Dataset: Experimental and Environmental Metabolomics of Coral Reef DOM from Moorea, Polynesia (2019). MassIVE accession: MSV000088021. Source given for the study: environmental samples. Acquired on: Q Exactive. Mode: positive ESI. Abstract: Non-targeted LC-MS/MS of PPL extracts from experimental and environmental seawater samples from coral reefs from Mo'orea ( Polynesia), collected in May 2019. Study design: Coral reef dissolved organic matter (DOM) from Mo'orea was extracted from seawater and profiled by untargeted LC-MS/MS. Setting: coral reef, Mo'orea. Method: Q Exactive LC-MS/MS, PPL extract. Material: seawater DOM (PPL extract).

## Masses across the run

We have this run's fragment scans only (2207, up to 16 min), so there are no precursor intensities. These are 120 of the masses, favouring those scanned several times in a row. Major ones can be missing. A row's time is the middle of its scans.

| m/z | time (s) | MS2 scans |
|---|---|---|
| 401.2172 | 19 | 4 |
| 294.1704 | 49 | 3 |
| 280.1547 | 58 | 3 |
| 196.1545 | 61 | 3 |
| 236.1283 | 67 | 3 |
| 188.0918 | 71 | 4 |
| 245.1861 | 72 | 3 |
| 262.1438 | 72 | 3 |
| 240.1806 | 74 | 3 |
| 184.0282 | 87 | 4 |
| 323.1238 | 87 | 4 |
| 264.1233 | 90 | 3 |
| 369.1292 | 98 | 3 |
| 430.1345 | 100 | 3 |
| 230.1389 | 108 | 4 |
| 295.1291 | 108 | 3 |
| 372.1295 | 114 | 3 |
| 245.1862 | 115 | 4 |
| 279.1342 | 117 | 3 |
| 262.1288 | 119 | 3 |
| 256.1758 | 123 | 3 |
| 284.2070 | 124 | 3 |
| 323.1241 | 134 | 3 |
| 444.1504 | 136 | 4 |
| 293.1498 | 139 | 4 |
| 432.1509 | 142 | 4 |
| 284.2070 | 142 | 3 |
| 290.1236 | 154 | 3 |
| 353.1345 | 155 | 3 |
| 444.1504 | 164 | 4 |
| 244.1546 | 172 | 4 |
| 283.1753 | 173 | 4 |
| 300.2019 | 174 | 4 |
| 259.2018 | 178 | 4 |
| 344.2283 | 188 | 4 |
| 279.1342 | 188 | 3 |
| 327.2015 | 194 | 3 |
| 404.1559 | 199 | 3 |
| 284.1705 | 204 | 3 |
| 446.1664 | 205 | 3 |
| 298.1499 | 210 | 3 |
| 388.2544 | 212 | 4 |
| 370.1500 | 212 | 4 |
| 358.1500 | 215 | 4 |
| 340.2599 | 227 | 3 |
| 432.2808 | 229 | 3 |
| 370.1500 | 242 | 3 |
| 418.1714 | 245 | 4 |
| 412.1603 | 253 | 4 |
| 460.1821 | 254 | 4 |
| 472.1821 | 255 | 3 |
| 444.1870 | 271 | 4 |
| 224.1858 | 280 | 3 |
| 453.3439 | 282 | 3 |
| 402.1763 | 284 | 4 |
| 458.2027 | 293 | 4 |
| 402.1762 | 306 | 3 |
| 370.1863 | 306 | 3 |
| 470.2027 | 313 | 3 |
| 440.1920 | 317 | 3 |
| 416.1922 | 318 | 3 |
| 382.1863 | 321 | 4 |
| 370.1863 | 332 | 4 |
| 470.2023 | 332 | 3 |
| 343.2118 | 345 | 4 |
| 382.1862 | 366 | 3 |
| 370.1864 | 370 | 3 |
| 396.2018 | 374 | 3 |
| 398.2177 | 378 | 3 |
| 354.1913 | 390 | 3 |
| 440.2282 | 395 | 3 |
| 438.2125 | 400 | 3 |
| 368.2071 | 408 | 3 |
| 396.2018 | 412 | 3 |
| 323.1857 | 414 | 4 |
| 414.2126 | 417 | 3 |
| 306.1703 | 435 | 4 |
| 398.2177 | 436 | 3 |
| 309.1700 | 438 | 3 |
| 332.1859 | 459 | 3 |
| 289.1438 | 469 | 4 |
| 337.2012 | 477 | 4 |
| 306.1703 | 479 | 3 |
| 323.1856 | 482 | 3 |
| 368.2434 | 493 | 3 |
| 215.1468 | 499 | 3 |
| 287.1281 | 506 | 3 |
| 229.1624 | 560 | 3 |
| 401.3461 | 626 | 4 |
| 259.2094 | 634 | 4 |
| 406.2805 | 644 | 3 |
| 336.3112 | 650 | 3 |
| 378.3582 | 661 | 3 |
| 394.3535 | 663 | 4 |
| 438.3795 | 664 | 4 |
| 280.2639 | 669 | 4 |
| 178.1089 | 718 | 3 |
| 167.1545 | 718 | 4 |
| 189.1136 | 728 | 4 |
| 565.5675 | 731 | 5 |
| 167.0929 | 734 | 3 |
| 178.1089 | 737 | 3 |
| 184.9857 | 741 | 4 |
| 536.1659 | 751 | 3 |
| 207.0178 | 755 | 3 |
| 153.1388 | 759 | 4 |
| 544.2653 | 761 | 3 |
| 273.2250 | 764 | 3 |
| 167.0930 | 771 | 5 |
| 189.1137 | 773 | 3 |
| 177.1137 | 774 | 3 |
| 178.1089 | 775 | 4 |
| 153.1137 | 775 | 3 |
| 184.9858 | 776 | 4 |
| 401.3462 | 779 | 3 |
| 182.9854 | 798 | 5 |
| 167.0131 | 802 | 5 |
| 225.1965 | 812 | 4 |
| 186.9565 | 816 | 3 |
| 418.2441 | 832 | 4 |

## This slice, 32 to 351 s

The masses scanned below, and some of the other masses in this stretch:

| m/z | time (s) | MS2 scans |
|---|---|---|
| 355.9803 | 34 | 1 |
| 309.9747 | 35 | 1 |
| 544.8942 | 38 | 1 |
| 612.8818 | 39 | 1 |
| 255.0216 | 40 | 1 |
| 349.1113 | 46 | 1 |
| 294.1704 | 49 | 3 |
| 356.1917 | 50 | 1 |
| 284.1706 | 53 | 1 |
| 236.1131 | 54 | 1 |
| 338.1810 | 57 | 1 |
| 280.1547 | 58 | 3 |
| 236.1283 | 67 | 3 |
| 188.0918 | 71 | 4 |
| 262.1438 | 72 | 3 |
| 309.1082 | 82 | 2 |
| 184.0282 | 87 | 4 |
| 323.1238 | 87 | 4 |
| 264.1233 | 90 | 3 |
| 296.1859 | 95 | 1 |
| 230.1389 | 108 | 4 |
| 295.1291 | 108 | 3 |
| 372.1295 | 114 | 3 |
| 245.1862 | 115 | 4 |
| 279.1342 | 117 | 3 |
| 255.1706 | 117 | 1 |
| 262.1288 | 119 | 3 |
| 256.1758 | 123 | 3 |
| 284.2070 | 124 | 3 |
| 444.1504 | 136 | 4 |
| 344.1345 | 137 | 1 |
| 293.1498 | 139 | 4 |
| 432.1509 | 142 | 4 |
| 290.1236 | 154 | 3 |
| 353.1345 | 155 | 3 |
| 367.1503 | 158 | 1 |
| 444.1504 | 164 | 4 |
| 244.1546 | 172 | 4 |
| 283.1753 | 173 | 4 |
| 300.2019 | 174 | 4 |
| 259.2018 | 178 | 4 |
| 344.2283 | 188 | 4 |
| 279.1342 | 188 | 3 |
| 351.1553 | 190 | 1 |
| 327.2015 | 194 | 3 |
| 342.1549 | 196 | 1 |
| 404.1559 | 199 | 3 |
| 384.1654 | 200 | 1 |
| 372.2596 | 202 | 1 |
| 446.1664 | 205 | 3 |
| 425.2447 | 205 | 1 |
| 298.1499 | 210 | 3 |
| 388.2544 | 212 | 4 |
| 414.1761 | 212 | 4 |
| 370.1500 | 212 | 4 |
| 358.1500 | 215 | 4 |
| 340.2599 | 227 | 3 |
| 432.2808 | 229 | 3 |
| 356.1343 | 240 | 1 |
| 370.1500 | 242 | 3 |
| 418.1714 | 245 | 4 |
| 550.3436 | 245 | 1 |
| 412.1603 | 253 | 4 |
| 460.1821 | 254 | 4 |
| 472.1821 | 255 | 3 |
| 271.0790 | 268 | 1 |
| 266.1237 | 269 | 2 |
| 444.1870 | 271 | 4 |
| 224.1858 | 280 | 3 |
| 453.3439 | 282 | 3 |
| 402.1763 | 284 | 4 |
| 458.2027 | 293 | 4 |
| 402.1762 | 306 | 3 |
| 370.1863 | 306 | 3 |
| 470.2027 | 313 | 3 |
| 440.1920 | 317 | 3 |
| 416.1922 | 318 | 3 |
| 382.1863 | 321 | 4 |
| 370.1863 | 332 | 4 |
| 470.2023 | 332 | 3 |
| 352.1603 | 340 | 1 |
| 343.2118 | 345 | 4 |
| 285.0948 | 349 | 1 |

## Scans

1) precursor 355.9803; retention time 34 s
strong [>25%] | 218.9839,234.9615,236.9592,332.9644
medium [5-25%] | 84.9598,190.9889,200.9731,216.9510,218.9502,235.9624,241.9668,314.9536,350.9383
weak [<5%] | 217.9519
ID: Reads as inorganic or metal-containing ion.

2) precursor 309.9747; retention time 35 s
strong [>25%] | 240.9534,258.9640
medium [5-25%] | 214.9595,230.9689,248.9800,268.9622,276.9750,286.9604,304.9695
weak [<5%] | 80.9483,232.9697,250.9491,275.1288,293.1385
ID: Reads as inorganic or metal-containing ion.

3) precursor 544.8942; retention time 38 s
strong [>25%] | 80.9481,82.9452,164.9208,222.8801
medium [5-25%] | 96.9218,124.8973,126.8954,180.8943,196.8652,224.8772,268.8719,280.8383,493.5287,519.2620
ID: Reads as inorganic or metal-containing ion.

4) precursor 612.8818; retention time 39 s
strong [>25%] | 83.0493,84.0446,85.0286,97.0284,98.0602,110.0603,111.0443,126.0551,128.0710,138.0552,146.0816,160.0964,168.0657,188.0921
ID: Reads as inorganic or metal-containing ion. This scan alone may not settle the call.

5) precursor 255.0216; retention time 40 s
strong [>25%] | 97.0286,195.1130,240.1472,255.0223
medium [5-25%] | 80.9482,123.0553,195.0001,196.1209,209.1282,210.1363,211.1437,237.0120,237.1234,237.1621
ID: Precursor loses C2H4O2 to 195.0001. No formula scored well. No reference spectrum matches.

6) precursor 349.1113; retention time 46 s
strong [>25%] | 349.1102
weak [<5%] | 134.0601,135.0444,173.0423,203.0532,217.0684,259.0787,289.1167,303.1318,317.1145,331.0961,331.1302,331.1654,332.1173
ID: Tentative composition C12H22NaO10+. This scan alone may not settle the call.

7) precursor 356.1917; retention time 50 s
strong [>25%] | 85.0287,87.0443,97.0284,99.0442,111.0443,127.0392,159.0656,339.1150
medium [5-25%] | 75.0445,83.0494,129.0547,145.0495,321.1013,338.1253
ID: Likely formula C14H26O9 ([M+NH4]+, ion C14H30NO9+).
Fragment ions:
  75.0445 C3H7O2+
  83.0494 C5H7O+
  85.0287 C4H5O2+
  87.0443 C4H7O2+
  97.0284 C5H5O2+
  99.0442 C5H7O2+
  111.0443 C6H7O2+
  127.0392 C6H7O3+
  129.0547 C6H9O3+
  145.0495 C6H9O4+
  159.0656 C7H11O4+

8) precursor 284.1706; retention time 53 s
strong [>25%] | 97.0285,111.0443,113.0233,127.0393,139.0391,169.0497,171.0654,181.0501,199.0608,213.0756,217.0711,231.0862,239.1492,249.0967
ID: Tentative composition C11H26NO7+. Another ion of the same compound would help confirm this.
Fragment ions:
  97.0285 C5H5O2+
  111.0443 C6H7O2+
  113.0233 C5H5O3+
  127.0393 C6H7O3+
  139.0391 C7H7O3+
  171.0654 C8H11O4+
  239.1492 C10H23O6+ (CH3NO lost)

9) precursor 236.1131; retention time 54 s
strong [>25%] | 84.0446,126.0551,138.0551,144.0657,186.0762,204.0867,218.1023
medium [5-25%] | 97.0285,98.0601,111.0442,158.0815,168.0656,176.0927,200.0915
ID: [M+H]+ of C9H17NO6; probably Methyl 2-acetamido-2-deoxy-glucopyranoside, COC1OC(CO)C(O)C(O)C1NC(C)=O or a near isomer. Likely class: Organooxygen compounds.
Fragment ions:
  84.0446 C4H6NO+ (C5H12O5 lost)
  97.0285 C5H5O2+
  98.0601 C5H8NO+ (C4H10O5 lost)
  111.0442 C6H7O2+
  126.0551 C6H8NO2+
  138.0551 C7H8NO2+
  144.0657 C6H10NO3+ (C3H8O3 lost)
  158.0815 C7H12NO3+ (C2H6O3 lost)
  168.0656 C8H10NO3+
  176.0927 C7H14NO4+ (C2H4O2 lost)
  186.0762 C8H12NO4+
  200.0915 C9H14NO4+ (2 H2O lost)
  204.0867 C8H14NO5+ (CH4O lost)
  218.1023 C9H16NO5+ (H2O lost)

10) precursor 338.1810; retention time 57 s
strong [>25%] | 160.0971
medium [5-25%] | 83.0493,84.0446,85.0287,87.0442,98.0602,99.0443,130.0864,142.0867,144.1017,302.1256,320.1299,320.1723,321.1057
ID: Likely formula C14H27NO8 ([M+H]+, ion C14H28NO8+). Likely class: Organooxygen compounds.
Fragment ions:
  83.0493 C5H7O+
  84.0446 C4H6NO+
  85.0287 C4H5O2+
  87.0442 C4H7O2+
  98.0602 C5H8NO+
  99.0443 C5H7O2+
  130.0864 C6H12NO2+
  142.0867 C7H12NO2+ (C7H16O6 lost)
  144.1017 C7H14NO2+ (C7H14O6 lost)
  160.0971 C7H14NO3+ (C7H14O5 lost)

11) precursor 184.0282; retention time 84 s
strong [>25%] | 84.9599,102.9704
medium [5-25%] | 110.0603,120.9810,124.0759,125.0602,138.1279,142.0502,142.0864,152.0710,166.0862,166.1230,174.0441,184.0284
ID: No formula scored well. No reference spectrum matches.

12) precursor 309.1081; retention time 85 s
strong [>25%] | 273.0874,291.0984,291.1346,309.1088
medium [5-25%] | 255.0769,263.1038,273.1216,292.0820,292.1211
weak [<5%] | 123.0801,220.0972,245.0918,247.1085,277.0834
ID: Likely formula C14H16N2O6 ([M+H]+, ion C14H17N2O6+).
Fragment ions:
  123.0801 C8H11O+ (C6H6N2O5 lost)
  220.0972 C12H14NO3+ (C2H3NO3 lost)
  245.0918 C13H13N2O3+ (CH2O2 + H2O lost)
  247.1085 C13H15N2O3+ (CH2O3 lost)
  255.0769 C14H11N2O3+ (3 H2O lost)
  263.1038 C13H15N2O4+ (CH2O2 lost)
  273.0874 C14H13N2O4+ (2 H2O lost)
  291.0984 C14H15N2O5+ (H2O lost)
  292.0820 C14H14NO6+ (NH3 lost)
  309.1088 C14H17N2O6+ precursor

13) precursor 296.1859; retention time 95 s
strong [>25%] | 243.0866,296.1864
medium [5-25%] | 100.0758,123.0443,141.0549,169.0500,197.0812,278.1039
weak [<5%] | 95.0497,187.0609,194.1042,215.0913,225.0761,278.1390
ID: Likely formula C16H25NO4 ([M+H]+, ion C16H26NO4+). This scan alone may not settle the call.
Fragment ions:
  95.0497 C6H7O+
  100.0758 C5H10NO+ (C11H16O3 lost)
  123.0443 C7H7O2+ (C9H19NO2 lost)
  141.0549 C7H9O3+ (C9H17NO lost)
  169.0500 C8H9O4+ (C8H17N lost)
  197.0812 C10H13O4+ (C6H13N lost)
  296.1864 C16H26NO4+ precursor

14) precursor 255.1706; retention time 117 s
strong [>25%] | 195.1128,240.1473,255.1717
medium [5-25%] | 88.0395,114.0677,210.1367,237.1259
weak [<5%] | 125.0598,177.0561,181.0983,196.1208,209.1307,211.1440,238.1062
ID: Tentative composition C13H23N2O3+.
Fragment ions:
  88.0395 C3H6NO2+ (C10H17NO lost)
  125.0598 C7H9O2+ (C6H14N2O lost)
  181.0983 C9H13N2O2+ (C4H10O lost)
  195.1128 C10H15N2O2+ (C3H8O lost)
  210.1367 C11H18N2O2+•
  211.1440 C11H19N2O2+ (C2H4O lost)
  240.1473 C12H20N2O3+•
  255.1717 C13H23N2O3+ precursor

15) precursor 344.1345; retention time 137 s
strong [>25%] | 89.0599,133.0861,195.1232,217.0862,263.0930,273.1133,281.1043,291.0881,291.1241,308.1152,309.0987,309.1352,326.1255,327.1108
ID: Likely formula C15H18O8 ([M+NH4]+, ion C15H22NO8+).

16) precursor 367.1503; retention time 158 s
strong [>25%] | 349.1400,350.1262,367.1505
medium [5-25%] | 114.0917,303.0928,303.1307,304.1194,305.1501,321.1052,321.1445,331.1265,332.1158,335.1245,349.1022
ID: Tentatively Tryptophan 2-C-mannoside, NC(Cc1c(C2OC(CO)C(O)C(O)C2O)[nH]c2ccccc12)C(=O)O (C17H22N2O7, [M+H]+). This scan alone may not settle the call.
Candidates for C17H22N2O7 [M+H]+, with the chance of each:
  Tryptophan 2-C-mannoside, NC(Cc1c(C2OC(CO)C(O)C(O)C2O)[nH]c2ccccc12)C(=O)O (56%)
  O=C(O)C1Cc2c([nH]c3ccccc23)C(C(O)C(O)C(O)C(O)CO)N1 (9%)
  1-beta-D-Glucopyranosyl-L-tryptophan, NC(Cc1cn(C2OC(CO)C(O)C(O)C2O)c2ccccc12)C(=O)O (5%)
  not listed (30%)
Fragment ions:
  114.0917 C6H12NO+
  303.1307 C13H21NO7+•
  304.1194 C16H18NO5+ (CH5NO2 lost)
  305.1501 C16H21N2O4+ (CH2O3 lost)
  321.1445 C16H21N2O5+ (CH2O2 lost)
  335.1245 C16H19N2O6+ (CH4O lost)
  349.1400 C17H21N2O6+ (H2O lost)
  367.1505 C17H23N2O7+ precursor

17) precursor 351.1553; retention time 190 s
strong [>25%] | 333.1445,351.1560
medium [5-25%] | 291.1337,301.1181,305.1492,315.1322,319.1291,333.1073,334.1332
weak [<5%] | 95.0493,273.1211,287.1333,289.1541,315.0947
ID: Tentative composition C17H23N2O6+.
Fragment ions:
  95.0493 C6H7O+
  273.1211 C12H19NO6+•
  289.1541 C16H21N2O3+ (CH2O3 lost)
  291.1337 C15H19N2O4+ (C2H4O2 lost)
  301.1181 C16H17N2O4+
  305.1492 C16H21N2O4+ (CH2O2 lost)
  319.1291 C16H19N2O5+ (CH4O lost)
  333.1445 C17H21N2O5+ (H2O lost)
  351.1560 C17H23N2O6+ precursor

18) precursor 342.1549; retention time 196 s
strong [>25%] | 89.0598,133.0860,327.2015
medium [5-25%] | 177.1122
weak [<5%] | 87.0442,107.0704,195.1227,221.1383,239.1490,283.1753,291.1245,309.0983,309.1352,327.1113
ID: Tentative composition C16H24NO7+.
Fragment ions:
  89.0598 C4H9O2+
  133.0860 C6H13O3+
  177.1122 C8H17O4+ (C8H7NO3 lost)

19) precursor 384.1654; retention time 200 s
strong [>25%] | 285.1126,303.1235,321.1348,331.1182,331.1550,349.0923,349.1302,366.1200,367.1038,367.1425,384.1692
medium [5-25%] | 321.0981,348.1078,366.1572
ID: Likely formula C18H22O8 ([M+NH4]+, ion C18H26NO8+).
Fragment ions:
  285.1126 C17H17O4+
  303.1235 C17H19O5+
  321.0981 C16H17O7+
  321.1348 C17H21O6+ (CH5NO2 lost)
  331.1182 C18H19O6+ (2 H2O + NH3 lost)
  384.1692 C18H26NO8+ precursor

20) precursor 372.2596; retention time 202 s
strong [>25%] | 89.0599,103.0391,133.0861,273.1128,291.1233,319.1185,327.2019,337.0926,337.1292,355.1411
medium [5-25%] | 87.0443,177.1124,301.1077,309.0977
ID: Likely formula C16H34O8 ([M+NH4]+, ion C16H38NO8+).

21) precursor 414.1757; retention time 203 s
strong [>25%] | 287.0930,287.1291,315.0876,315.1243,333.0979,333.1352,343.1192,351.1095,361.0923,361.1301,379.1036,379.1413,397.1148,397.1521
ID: Likely formula C19H24O9 ([M+NH4]+, ion C19H28NO9+).

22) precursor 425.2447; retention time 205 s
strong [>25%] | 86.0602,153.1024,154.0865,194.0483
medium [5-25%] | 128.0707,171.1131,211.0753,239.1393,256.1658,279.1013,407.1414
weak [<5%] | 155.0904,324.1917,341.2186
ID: Low-mass fragments fit 171.1131 C8H15N2O2+, 154.0865 C8H12NO2+, 153.1024 C8H13N2O+, 128.0707 C6H10NO2+, 86.0602 C4H8NO+. Tentative formulas, best first: C25H33N2O4+ 0.18. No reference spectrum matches.

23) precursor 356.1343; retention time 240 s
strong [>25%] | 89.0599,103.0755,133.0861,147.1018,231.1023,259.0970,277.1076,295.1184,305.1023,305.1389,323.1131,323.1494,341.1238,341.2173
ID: Tentative composition C16H22NO8+. This scan alone may not settle the call.
Fragment ions:
  89.0599 C4H9O2+
  103.0755 C5H11O2+
  133.0861 C6H13O3+
  147.1018 C7H15O3+
  231.1023 C14H15O3+ (C2H7NO5 lost)
  259.0970 C15H15O4+
  277.1076 C15H17O5+ (CH5NO3 lost)
  295.1184 C15H19O6+ (CH3NO2 lost)

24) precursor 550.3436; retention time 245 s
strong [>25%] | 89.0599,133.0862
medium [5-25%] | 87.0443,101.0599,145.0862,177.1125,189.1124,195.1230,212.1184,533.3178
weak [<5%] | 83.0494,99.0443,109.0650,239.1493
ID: [M+NH4]+ of C23H48O13; a weak lead is OCCOCCOCCOCC(COCCOCCO)(COCCOCCO)COCCOCCO or something close to it.
Fragment ions:
  87.0443 C4H7O2+
  89.0599 C4H9O2+
  101.0599 C5H9O2+
  133.0862 C6H13O3+
  145.0862 C7H13O3+
  177.1125 C8H17O4+
  189.1124 C9H17O4+
  195.1230 C8H19O5+
  239.1493 C10H23O6+
  533.3178 C23H49O13+ (NH3 lost)

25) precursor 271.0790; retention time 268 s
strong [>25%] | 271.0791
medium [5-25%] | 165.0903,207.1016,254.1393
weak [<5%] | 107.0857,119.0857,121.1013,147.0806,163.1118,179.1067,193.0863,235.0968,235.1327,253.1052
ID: Likely formula C10H16O7 ([M+Na]+, ion C10H16NaO7+). Likely class: Carboxylic acids and derivatives. Another ion of the same compound would help confirm this.
Fragment ions:
  107.0857 C8H11+ (C2H5NaO7 lost)
  119.0857 C9H11+
  271.0791 C10H16NaO7+ precursor

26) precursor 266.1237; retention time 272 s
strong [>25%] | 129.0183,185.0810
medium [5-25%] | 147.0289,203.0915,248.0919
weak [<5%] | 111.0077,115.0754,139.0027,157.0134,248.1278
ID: Appears at about the same time as scan 25, and the two masses fit one molecule, C10H16O7, as [M+Na]+ there and [M+NH4]+ here. Tentatively 2-(2-butoxy-2-oxoethyl)-2-hydroxybutanedioic acid, CCCCOC(=O)CC(O)(CC(=O)O)C(=O)O (C10H16O7, [M+NH4]+). Likely class: Carboxylic acids and derivatives.
Candidates for C10H16O7 [M+NH4]+, with the chance of each:
  2-(2-butoxy-2-oxoethyl)-2-hydroxybutanedioic acid, CCCCOC(=O)CC(O)(CC(=O)O)C(=O)O (60%)
  not listed (40%)
Fragment ions:
  111.0077 C5H3O3+
  129.0183 C5H5O4+
  147.0289 C5H7O5+ (C5H13NO2 lost)
  185.0810 C9H13O4+
  203.0915 C9H15O5+ (CH5NO2 lost)

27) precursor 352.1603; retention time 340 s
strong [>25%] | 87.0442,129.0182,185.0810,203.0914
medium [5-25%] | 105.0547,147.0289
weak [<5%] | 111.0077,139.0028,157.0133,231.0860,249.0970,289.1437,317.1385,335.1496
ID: [M+NH4]+ of C14H22O9; a weak lead is CCCCOC(=O)COC(=O)C(O)(CC(=O)OC)CC(=O)OC or something close to it. Likely class: Carboxylic acids and derivatives.
Fragment ions:
  87.0442 C4H7O2+
  105.0547 C4H9O3+
  111.0077 C5H3O3+
  129.0182 C5H5O4+
  147.0289 C5H7O5+
  185.0810 C9H13O4+ (C5H13NO5 lost)
  203.0914 C9H15O5+ (C5H11NO4 lost)

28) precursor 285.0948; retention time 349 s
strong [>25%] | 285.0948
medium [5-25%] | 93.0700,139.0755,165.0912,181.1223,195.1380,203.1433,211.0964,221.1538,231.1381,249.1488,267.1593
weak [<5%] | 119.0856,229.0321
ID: Likely formula C11H18O7 ([M+Na]+, ion C11H18NaO7+). Likely class: Carboxylic acids and derivatives. Another ion of the same compound would help confirm this.
Fragment ions:
  93.0700 C7H9+ (C4H9NaO7 lost)
  119.0856 C9H11+
  139.0755 C8H11O2+ (C3H7NaO5 lost)
  165.0912 C10H13O2+
  211.0964 C11H15O4+
  229.0321 C7H10NaO7+ (C4H8 lost)
  285.0948 C11H18NaO7+ precursor

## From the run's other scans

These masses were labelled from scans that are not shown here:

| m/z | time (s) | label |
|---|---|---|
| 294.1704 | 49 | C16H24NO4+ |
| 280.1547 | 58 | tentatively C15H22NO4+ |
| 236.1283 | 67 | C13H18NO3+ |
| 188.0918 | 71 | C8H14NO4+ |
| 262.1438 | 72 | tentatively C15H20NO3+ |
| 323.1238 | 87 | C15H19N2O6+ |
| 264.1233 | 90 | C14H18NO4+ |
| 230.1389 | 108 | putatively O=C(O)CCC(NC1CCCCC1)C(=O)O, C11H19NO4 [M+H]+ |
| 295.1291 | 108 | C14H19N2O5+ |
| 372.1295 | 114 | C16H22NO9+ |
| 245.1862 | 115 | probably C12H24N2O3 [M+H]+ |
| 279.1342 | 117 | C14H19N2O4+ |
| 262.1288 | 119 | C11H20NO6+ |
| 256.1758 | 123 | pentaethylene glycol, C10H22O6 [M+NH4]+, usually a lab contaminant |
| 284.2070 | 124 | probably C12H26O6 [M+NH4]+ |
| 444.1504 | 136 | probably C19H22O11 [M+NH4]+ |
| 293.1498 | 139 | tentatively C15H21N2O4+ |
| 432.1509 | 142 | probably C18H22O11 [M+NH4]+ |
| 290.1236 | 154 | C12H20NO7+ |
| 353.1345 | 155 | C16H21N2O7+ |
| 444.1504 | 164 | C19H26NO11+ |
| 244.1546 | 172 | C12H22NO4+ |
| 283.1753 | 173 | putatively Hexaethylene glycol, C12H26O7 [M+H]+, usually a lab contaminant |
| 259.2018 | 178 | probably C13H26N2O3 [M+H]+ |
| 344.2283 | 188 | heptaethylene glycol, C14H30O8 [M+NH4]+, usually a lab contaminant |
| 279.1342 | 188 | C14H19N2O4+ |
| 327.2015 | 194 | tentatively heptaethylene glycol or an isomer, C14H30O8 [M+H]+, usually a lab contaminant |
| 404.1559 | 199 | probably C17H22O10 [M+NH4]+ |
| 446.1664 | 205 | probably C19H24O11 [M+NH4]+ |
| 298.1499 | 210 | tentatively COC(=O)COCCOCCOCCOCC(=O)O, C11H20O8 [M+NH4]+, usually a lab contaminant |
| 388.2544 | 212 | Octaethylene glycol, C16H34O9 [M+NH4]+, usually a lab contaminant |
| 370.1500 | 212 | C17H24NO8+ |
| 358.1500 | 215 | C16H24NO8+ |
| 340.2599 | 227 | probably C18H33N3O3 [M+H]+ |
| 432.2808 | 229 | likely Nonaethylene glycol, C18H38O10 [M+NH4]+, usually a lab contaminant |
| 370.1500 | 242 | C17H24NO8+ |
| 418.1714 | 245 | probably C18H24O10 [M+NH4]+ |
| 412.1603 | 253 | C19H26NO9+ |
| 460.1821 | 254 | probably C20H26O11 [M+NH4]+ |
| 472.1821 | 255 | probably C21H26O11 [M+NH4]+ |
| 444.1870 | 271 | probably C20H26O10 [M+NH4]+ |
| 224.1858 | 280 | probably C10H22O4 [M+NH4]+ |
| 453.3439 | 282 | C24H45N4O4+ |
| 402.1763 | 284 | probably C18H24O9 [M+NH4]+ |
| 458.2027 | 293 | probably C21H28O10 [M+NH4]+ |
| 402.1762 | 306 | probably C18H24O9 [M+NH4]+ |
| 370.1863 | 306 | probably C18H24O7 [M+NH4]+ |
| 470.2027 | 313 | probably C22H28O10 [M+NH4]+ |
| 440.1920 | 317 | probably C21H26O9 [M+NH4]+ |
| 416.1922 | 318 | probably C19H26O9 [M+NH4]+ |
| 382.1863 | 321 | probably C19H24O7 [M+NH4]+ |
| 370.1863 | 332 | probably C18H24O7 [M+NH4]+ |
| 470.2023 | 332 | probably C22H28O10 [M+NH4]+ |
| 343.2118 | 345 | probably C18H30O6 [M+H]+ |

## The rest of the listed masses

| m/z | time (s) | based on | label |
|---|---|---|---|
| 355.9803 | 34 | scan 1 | probably an inorganic or metal-containing ion |
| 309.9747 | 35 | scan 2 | probably an inorganic or metal-containing ion |
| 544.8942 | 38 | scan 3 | probably an inorganic or metal-containing ion |
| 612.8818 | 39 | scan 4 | probably an inorganic or metal-containing ion |
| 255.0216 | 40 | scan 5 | unlabelled |
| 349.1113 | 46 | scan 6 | tentatively C12H22NaO10+ |
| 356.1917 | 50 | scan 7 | probably C14H26O9 [M+NH4]+ |
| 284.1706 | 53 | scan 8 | tentatively C11H26NO7+ |
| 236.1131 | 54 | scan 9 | likely Methyl 2-acetamido-2-deoxy-glucopyranoside or an isomer, C9H17NO6 [M+H]+ |
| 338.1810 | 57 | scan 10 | probably C14H27NO8 [M+H]+ |
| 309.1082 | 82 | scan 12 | probably C14H16N2O6 [M+H]+ |
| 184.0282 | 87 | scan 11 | unlabelled |
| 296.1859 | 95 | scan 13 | probably C16H25NO4 [M+H]+ |
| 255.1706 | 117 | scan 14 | tentatively C13H23N2O3+ |
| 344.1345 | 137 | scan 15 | probably C15H18O8 [M+NH4]+ |
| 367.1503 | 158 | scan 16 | tentatively Tryptophan 2-C-mannoside, C17H22N2O7 [M+H]+ |
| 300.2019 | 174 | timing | probably [M+NH4]+ of the molecule that gives 283.1753 (putatively Hexaethylene glycol), usually a lab contaminant |
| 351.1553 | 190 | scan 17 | tentatively C17H23N2O6+ |
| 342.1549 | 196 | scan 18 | tentatively C16H24NO7+ |
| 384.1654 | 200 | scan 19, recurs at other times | probably C18H22O8 [M+NH4]+ (perhaps background, or a peak's tail) |
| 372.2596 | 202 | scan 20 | probably C16H34O8 [M+NH4]+ |
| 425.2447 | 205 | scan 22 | unlabelled |
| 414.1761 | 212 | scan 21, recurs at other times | probably C19H24O9 [M+NH4]+ (perhaps background, or a peak's tail) |
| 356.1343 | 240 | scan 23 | tentatively C16H22NO8+ |
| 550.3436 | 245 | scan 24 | tentatively OCCOCCOCCOCC(COCCOCCO)(COCCOCCO)COCCOCCO or an isomer, C23H48O13 [M+NH4]+, usually a lab contaminant |
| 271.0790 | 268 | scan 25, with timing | probably [M+Na]+ of the molecule that gives 266.1237 (C10H16O7) |
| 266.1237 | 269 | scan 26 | tentatively 2-(2-butoxy-2-oxoethyl)-2-hydroxybutanedioic acid, C10H16O7 [M+NH4]+ |
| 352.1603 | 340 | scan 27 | tentatively CCCCOC(=O)COC(=O)C(O)(CC(=O)OC)CC(=O)OC or an isomer, C14H22O9 [M+NH4]+, usually a lab contaminant |
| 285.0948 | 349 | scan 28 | probably C11H18O7 [M+Na]+ |

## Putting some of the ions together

- At 173 s, 2 masses probably come from one molecule, putatively Hexaethylene glycol (C12H26O7), usually a lab contaminant: 283.1753 [M+H]+ and 300.2019 [M+NH4]+.
- At 269 s, 2 masses probably come from one molecule, tentatively 2-(2-butoxy-2-oxoethyl)-2-hydroxybutanedioic acid (C10H16O7): 266.1237 [M+NH4]+ and 271.0790 [M+Na]+.